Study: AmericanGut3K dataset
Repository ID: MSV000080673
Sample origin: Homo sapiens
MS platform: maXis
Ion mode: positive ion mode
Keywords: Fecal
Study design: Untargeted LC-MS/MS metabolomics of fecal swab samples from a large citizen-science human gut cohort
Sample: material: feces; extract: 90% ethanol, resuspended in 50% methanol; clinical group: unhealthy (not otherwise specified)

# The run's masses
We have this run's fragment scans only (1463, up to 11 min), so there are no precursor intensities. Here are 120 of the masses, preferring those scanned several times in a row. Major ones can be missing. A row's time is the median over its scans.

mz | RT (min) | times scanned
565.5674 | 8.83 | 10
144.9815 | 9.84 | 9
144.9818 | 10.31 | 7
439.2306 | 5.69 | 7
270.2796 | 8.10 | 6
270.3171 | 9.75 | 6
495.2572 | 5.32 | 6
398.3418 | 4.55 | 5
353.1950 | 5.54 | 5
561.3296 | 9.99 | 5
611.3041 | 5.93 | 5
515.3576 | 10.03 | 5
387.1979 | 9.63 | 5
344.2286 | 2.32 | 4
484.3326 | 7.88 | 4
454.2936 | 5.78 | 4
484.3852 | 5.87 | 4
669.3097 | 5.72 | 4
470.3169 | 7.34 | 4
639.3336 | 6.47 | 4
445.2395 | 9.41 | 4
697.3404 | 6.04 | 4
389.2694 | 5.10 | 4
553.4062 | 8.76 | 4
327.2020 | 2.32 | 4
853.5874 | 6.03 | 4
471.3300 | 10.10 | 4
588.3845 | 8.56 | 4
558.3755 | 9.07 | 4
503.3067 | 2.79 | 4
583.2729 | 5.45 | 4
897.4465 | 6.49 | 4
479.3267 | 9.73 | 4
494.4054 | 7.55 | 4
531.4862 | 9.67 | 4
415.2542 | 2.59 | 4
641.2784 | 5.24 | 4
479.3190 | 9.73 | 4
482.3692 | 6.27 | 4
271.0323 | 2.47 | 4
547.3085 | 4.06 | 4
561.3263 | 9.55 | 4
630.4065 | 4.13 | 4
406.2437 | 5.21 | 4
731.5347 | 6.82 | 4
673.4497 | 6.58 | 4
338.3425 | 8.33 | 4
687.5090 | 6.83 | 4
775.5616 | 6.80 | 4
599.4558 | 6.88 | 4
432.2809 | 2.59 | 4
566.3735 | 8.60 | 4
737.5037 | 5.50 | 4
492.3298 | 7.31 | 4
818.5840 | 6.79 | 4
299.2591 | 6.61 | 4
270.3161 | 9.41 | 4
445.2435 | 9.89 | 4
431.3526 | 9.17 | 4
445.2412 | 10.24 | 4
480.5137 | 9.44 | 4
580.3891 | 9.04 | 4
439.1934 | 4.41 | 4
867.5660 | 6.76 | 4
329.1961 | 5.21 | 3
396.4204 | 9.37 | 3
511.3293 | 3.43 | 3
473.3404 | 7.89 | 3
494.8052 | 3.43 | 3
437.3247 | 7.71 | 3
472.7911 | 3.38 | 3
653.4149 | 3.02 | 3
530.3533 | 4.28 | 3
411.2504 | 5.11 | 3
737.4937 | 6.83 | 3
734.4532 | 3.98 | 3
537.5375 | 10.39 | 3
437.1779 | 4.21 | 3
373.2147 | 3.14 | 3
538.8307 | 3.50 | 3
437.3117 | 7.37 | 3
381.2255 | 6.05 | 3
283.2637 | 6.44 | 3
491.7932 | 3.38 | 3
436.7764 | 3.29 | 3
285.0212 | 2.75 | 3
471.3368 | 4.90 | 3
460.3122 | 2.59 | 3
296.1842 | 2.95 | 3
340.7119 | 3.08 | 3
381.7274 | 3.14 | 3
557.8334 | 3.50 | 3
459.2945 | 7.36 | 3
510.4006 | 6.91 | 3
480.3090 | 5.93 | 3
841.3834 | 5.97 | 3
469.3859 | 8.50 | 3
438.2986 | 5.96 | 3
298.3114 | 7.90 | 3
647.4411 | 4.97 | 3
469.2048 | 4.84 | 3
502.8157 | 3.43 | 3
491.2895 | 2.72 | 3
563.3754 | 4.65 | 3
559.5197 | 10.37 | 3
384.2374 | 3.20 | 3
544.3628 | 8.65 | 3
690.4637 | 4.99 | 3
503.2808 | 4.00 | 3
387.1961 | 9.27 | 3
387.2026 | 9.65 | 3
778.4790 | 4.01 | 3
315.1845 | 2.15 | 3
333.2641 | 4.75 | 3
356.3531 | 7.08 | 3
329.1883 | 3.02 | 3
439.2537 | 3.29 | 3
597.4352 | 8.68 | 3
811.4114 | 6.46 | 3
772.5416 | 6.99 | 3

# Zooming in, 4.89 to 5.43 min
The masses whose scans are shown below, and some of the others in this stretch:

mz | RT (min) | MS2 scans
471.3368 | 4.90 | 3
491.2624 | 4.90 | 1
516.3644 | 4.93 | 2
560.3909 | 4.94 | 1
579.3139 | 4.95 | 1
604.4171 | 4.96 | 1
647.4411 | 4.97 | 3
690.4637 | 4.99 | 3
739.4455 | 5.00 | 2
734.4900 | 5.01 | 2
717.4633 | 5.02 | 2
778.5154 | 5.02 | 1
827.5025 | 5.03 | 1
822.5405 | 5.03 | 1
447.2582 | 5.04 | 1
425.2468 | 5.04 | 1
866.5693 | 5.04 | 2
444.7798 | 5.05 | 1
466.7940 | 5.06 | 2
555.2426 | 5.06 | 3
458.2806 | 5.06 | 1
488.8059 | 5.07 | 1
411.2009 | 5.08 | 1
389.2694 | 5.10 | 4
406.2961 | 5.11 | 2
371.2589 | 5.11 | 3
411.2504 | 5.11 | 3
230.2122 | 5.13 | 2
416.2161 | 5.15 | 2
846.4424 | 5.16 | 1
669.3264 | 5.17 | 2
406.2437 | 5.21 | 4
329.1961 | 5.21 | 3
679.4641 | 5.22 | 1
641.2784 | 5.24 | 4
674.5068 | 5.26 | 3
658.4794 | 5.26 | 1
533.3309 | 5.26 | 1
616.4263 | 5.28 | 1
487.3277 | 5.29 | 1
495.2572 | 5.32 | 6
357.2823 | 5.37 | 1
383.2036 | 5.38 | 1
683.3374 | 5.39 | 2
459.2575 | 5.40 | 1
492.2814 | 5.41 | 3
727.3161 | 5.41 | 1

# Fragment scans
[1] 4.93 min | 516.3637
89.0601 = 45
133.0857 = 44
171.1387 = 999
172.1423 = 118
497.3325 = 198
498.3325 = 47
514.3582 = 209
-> Low-mass fragments fit 171.1387 C10H19O2+. Candidate ion formulas, none certain: C26H50N3O7+, score 0.20.

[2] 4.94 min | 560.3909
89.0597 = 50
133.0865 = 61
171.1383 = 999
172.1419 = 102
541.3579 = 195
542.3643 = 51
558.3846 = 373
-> Low-mass fragments fit 171.1383 C10H19O2+, 89.0597 C4H9O2+.

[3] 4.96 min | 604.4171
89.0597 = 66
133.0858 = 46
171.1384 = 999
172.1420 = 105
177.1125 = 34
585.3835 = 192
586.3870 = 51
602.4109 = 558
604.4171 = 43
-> Low-mass fragments fit 171.1384 C10H19O2+, 89.0597 C4H9O2+.

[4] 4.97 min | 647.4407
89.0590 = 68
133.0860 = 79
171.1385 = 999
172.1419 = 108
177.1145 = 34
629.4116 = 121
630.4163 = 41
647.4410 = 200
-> Low-mass fragments fit 171.1385 C10H19O2+, 89.0590 C4H9O2+.

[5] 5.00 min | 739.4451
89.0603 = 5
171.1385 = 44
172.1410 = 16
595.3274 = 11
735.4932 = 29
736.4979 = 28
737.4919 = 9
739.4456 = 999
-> Best ion formula, uncertain: C34H68NaO15+.

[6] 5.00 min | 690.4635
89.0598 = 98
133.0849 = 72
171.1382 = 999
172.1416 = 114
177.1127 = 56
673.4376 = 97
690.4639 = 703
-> [M+NH4]+ of C32H64O14, probably CCCCCCCC(=O)OCCOCCOCCOCCOCCOCCOCCOCCOCCOCCOCCOCCO. Class: Fatty Acyls.
Peaks: 89.0598 = C4H9O2+ (piece *CCOCCO); 171.1382 = C10H19O2+ (piece *CCOC(=O)CCCCCCC); 177.1127 = C8H17O4+ (piece *CCOCCOCCOCCO); 673.4376 = C32H65O14+; 690.4639 = C32H68NO14+ (precursor)
Possible structures for C32H64O14 [M+NH4]+ (probability): 0.78 CCCCCCCC(=O)OCCOCCOCCOCCOCCOCCOCCOCCOCCOCCOCCOCCO; 0.22 not listed

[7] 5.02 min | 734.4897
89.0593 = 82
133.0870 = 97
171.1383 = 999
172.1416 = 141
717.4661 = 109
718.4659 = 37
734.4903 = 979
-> [M+NH4]+ of C34H68O15, probably CCCCCCCC(=O)OCCOCCOCCOCCOCCOCCOCCOCCOCCOCCOCCOCCOCCO. Class: Fatty Acyls.
Peaks: 89.0593 = C4H9O2+ (piece *CCOCCO); 171.1383 = C10H19O2+ (piece *CCOC(=O)CCCCCCC); 717.4661 = C34H69O15+; 734.4903 = C34H72NO15+ (precursor)
Possible structures for C34H68O15 [M+NH4]+ (probability): 0.74 CCCCCCCC(=O)OCCOCCOCCOCCOCCOCCOCCOCCOCCOCCOCCOCCOCCO; 0.04 CCCCC(CC)C(=O)OCCOCCOCCOCCOCCOCCOCCOCCOCCOCCOCCOCCOCCO; 0.22 not listed

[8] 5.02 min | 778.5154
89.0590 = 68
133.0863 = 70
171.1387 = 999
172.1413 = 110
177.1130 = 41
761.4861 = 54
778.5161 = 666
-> [M+NH4]+ of C36H72O16, probably CCCCCCCC(=O)OCCOCCOCCOCCOCCOCCOCCOCCOCCOCCOCCOCCOCCOCCO. Class: Fatty Acyls.
Peaks: 89.0590 = C4H9O2+ (piece *CCOCCO); 171.1387 = C10H19O2+ (piece *CCOC(=O)CCCCCCC); 761.4861 = C36H73O16+; 778.5161 = C36H76NO16+ (precursor)
Possible structures for C36H72O16 [M+NH4]+ (probability): 0.72 CCCCCCCC(=O)OCCOCCOCCOCCOCCOCCOCCOCCOCCOCCOCCOCCOCCOCCO; 0.04 CCCCC(CC)C(=O)OCCOCCOCCOCCOCCOCCOCCOCCOCCOCCOCCOCCOCCOCCO; 0.24 not listed

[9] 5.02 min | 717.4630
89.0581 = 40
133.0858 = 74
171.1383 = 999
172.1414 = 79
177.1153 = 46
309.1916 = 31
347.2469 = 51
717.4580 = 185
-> Comes out with scan 7, and the two masses fit one molecule, C34H68O15, as [M+NH4]+ there and [M+H]+ here. That would make the ion C34H69O15+.
Peaks: 171.1383 = C10H19O2+; 717.4580 = C34H69O15+ (precursor)
Possible structures for C34H68O15 [M+H]+ (probability): 0.09 CCCCCCCC(=O)OCCOCCOCCOCCOCCOCCOCCOCCOCCOCCOCCOCCOCCO; 0.08 CCCCC(CC)C(=O)OCCOCCOCCOCCOCCOCCOCCOCCOCCOCCOCCOCCOCCO; 0.83 not listed

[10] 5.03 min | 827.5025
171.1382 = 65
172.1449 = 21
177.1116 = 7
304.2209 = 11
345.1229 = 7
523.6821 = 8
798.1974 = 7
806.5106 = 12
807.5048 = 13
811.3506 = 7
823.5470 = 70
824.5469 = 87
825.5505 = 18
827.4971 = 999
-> Best ion formula, uncertain: C38H76NaO17+. This ion alone may not settle the call.

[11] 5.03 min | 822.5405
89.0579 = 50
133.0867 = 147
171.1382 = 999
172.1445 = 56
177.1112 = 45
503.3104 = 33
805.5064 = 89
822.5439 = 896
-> [M+NH4]+ of C38H76O17, probably CCCCCCCC(=O)OCCOCCOCCOCCOCCOCCOCCOCCOCCOCCOCCOCCOCCOCCOCCO. Class: Fatty Acyls.
Peaks: 171.1382 = C10H19O2+ (piece *CCOC(=O)CCCCCCC); 177.1112 = C8H17O4+ (piece *CCOCCOCCOCCO); 822.5439 = C38H80NO17+ (precursor)
Possible structures for C38H76O17 [M+NH4]+ (probability): 0.71 CCCCCCCC(=O)OCCOCCOCCOCCOCCOCCOCCOCCOCCOCCOCCOCCOCCOCCOCCO; 0.04 CCCCC(CC)C(=O)OCCOCCOCCOCCOCCOCCOCCOCCOCCOCCOCCOCCOCCOCCOCCO; 0.25 not listed

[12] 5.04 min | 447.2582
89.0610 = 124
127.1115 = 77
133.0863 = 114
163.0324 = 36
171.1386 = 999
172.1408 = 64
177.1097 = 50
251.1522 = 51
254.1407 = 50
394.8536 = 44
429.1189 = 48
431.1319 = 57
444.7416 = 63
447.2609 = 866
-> Low-mass fragments fit 171.1386 C10H19O2+.

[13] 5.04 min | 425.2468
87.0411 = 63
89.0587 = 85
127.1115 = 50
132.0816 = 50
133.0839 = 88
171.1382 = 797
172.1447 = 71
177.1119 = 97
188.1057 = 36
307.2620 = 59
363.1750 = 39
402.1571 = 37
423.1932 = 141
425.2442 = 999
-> Low-mass fragments fit 171.1382 C10H19O2+, 89.0587 C4H9O2+.

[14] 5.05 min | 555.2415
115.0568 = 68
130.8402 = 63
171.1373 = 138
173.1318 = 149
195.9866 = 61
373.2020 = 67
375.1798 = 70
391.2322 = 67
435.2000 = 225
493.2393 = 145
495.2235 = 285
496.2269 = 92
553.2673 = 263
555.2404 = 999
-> Best ion formula, uncertain: C25H40NaO12+. This scan alone may not settle the call.

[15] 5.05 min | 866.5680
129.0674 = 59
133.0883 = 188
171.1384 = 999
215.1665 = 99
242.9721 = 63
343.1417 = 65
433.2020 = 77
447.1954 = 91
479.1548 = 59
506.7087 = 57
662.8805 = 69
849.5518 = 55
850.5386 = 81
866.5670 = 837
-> Tentatively CCCCCCCC(=O)OCCOCCOCCOCCOCCOCCOCCOCCOCCOCCOCCOCCOCCOCCOCCOCCO (C40H80O18, [M+NH4]+). Class: Fatty Acyls. This scan alone may not settle the call.
Peaks: 171.1384 = C10H19O2+; 433.2020 = C27H29O5+; 850.5386 = C39H80NO18+; 866.5670 = C40H84NO18+ (precursor)
Possible structures for C40H80O18 [M+NH4]+ (probability): 0.68 CCCCCCCC(=O)OCCOCCOCCOCCOCCOCCOCCOCCOCCOCCOCCOCCOCCOCCOCCOCCO; 0.32 not listed

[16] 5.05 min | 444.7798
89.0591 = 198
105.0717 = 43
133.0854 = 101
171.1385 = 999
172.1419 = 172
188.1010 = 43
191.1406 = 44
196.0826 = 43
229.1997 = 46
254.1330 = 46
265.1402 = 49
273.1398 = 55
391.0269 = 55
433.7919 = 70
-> Low-mass fragments fit 171.1385 C10H19O2+, 89.0591 C4H9O2+.

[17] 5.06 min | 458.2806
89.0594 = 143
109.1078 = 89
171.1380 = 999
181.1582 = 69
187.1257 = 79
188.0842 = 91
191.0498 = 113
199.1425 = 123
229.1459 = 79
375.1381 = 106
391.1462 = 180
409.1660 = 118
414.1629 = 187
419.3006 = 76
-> Low-mass fragments fit 171.1380 C10H19O2+, 89.0594 C4H9O2+.

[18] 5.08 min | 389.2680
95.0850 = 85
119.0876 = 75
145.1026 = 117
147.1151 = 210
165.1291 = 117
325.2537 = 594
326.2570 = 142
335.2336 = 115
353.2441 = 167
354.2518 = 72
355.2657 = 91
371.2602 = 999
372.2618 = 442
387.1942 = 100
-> Ion formula C24H37O4+; adduct and structure open. This scan alone may not settle the call.

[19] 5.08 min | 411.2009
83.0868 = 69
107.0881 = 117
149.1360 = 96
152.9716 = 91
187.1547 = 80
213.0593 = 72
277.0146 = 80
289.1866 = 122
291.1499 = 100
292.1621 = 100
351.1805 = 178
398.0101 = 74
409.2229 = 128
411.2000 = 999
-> Best ion formula, uncertain: C19H32NaO8+. This scan alone may not settle the call.

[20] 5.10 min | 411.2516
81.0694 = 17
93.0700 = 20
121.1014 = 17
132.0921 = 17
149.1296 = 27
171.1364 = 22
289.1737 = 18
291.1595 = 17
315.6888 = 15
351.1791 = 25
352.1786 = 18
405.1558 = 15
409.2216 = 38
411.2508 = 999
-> Best ion formula, uncertain: C24H36NaO4+. This scan alone may not settle the call.

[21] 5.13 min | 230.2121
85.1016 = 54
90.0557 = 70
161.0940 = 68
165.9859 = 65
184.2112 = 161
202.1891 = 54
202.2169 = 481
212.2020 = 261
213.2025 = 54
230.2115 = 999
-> Ion formula C13H28NO2+; adduct and structure open. This scan alone may not settle the call.

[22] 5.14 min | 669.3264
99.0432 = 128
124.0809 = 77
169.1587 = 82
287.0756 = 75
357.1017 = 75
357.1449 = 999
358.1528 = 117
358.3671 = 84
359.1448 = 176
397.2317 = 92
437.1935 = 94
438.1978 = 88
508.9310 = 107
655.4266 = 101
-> Low-mass fragments fit 169.1587 C11H21O+.

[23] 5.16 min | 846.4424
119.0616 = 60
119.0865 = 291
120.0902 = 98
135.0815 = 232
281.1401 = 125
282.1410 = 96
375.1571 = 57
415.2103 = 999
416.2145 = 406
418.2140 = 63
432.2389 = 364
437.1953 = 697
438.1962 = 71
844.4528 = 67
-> Best ion formula, uncertain: C48H64NO12+. This ion alone may not settle the call.
Peaks: 281.1401 = C18H19NO2+•; 375.1571 = C24H23O4+; 415.2103 = C24H31O6+; 418.2140 = C30H28NO+; 432.2389 = C24H34NO6+; 437.1953 = C26H29O6+

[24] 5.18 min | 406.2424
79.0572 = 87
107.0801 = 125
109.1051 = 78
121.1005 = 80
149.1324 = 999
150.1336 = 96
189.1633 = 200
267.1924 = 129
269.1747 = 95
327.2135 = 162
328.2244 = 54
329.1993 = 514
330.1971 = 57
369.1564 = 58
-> Best ion formula, uncertain: C19H36NO8+. This scan alone may not settle the call.
Peaks: 121.1005 = C9H13+; 149.1324 = C11H17+; 189.1633 = C14H21+; 269.1747 = C15H25O4+

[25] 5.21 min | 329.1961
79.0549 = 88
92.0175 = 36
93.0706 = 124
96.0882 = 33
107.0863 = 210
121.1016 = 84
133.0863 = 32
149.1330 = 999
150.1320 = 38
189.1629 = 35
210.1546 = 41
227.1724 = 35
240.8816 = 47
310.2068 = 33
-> C17H29O6+; most likely C17H28O6 as [M+H]+. No structure assigned. Class: Carboxylic acids and derivatives.
Peaks: 79.0549 = C6H7+; 93.0706 = C7H9+; 107.0863 = C8H11+; 121.1016 = C9H13+; 149.1330 = C11H17+

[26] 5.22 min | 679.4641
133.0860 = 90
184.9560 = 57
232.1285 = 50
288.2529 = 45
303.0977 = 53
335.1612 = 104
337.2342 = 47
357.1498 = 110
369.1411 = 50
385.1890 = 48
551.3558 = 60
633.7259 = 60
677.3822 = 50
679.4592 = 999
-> Best ion formula, uncertain: C33H68NaO12+. This ion alone may not settle the call.

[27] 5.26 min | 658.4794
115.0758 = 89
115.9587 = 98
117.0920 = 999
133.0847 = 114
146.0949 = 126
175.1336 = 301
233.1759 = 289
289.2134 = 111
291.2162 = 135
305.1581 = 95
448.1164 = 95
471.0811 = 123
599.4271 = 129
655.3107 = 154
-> Low-mass fragments fit 115.0758 C6H11O2+.

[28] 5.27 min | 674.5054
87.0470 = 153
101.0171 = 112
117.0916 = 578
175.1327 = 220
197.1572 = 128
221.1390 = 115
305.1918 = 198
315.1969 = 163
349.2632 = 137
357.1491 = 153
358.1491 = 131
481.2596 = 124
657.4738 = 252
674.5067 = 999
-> Ion formula C33H72NO12+; adduct and structure open. This scan alone may not settle the call.

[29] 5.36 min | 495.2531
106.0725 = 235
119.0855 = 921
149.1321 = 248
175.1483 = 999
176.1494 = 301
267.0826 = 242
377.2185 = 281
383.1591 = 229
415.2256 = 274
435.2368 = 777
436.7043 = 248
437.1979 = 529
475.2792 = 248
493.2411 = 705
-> Low-mass fragments fit 149.1321 C11H17+, 119.0855 C9H11+.

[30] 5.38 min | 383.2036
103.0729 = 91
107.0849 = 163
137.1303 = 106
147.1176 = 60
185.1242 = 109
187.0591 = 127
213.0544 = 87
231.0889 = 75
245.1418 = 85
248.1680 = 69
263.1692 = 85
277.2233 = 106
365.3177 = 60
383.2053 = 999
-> Best ion formula, uncertain: C18H32NaO7+. The call may need more than this one scan.

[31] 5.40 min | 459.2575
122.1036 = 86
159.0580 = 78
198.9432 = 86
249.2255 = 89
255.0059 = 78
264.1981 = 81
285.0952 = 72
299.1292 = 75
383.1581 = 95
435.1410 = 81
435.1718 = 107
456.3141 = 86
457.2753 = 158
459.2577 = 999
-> Best ion formula, uncertain: C21H40NaO9+. This ion alone may not settle the call.

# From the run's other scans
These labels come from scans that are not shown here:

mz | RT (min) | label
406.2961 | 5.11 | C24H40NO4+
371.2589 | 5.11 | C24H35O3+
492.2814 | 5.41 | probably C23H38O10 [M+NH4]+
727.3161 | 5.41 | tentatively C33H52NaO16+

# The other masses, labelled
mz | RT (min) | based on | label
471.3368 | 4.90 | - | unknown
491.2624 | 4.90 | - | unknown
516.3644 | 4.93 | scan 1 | unknown
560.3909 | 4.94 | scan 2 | unknown
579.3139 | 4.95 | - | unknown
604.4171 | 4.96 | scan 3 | unknown
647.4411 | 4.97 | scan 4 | unknown
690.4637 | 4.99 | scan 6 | likely CCCCCCCC(=O)OCCOCCOCCOCCOCCOCCOCCOCCOCCOCCOCCOCCO, C32H64O14 [M+NH4]+, usually a lab contaminant
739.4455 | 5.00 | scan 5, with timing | probably [M+Na]+ of the molecule that gives 734.4900 (C34H68O15), usually a lab contaminant
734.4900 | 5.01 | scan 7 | likely CCCCCCCC(=O)OCCOCCOCCOCCOCCOCCOCCOCCOCCOCCOCCOCCOCCO, C34H68O15 [M+NH4]+, usually a lab contaminant
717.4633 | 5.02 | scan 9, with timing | probably [M+H]+ of the molecule that gives 734.4900 (C34H68O15), usually a lab contaminant
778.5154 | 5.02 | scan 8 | likely CCCCCCCC(=O)OCCOCCOCCOCCOCCOCCOCCOCCOCCOCCOCCOCCOCCOCCO, C36H72O16 [M+NH4]+, usually a lab contaminant
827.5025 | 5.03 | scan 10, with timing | probably [M+Na]+ of the molecule that gives 822.5405 (C38H76O17), usually a lab contaminant
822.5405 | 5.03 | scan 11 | likely CCCCCCCC(=O)OCCOCCOCCOCCOCCOCCOCCOCCOCCOCCOCCOCCOCCOCCOCCO, C38H76O17 [M+NH4]+, usually a lab contaminant
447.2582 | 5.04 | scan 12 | unknown
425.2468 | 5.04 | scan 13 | unknown
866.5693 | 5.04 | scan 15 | tentatively CCCCCCCC(=O)OCCOCCOCCOCCOCCOCCOCCOCCOCCOCCOCCOCCOCCOCCOCCOCCO, C40H80O18 [M+NH4]+, usually a lab contaminant
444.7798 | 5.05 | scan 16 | unknown
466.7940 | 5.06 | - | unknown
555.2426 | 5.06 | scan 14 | tentatively C25H40NaO12+
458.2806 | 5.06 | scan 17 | unknown
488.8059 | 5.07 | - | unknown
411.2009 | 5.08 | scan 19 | tentatively C19H32NaO8+
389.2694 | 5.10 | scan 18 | probably C24H37O4+
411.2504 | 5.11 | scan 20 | tentatively C24H36NaO4+
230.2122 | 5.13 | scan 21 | probably C13H28NO2+
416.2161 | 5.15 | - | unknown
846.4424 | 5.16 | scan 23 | tentatively C48H64NO12+
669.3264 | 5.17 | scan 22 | unknown
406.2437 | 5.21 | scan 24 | tentatively C19H36NO8+
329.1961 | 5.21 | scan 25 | probably C17H28O6 [M+H]+
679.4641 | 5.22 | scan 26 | tentatively C33H68NaO12+
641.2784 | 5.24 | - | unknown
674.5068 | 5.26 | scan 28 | probably C33H72NO12+
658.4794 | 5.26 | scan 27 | unknown
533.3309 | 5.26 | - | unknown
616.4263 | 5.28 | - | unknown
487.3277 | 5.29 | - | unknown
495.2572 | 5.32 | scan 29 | unknown
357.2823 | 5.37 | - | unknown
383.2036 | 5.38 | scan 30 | tentatively C18H32NaO7+
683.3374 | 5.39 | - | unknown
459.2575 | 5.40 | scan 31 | tentatively C21H40NaO9+

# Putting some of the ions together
- At 5.01 min, 3 masses probably come from one molecule, likely CCCCCCCC(=O)OCCOCCOCCOCCOCCOCCOCCOCCOCCOCCOCCOCCOCCO (C34H68O15), usually a lab contaminant: 734.4900 [M+NH4]+, 717.4633 [M+H]+ and 739.4455 [M+Na]+.
- At 5.03 min, 2 masses probably come from one molecule, likely CCCCCCCC(=O)OCCOCCOCCOCCOCCOCCOCCOCCOCCOCCOCCOCCOCCOCCOCCO (C38H76O17), usually a lab contaminant: 822.5405 [M+NH4]+ and 827.5025 [M+Na]+.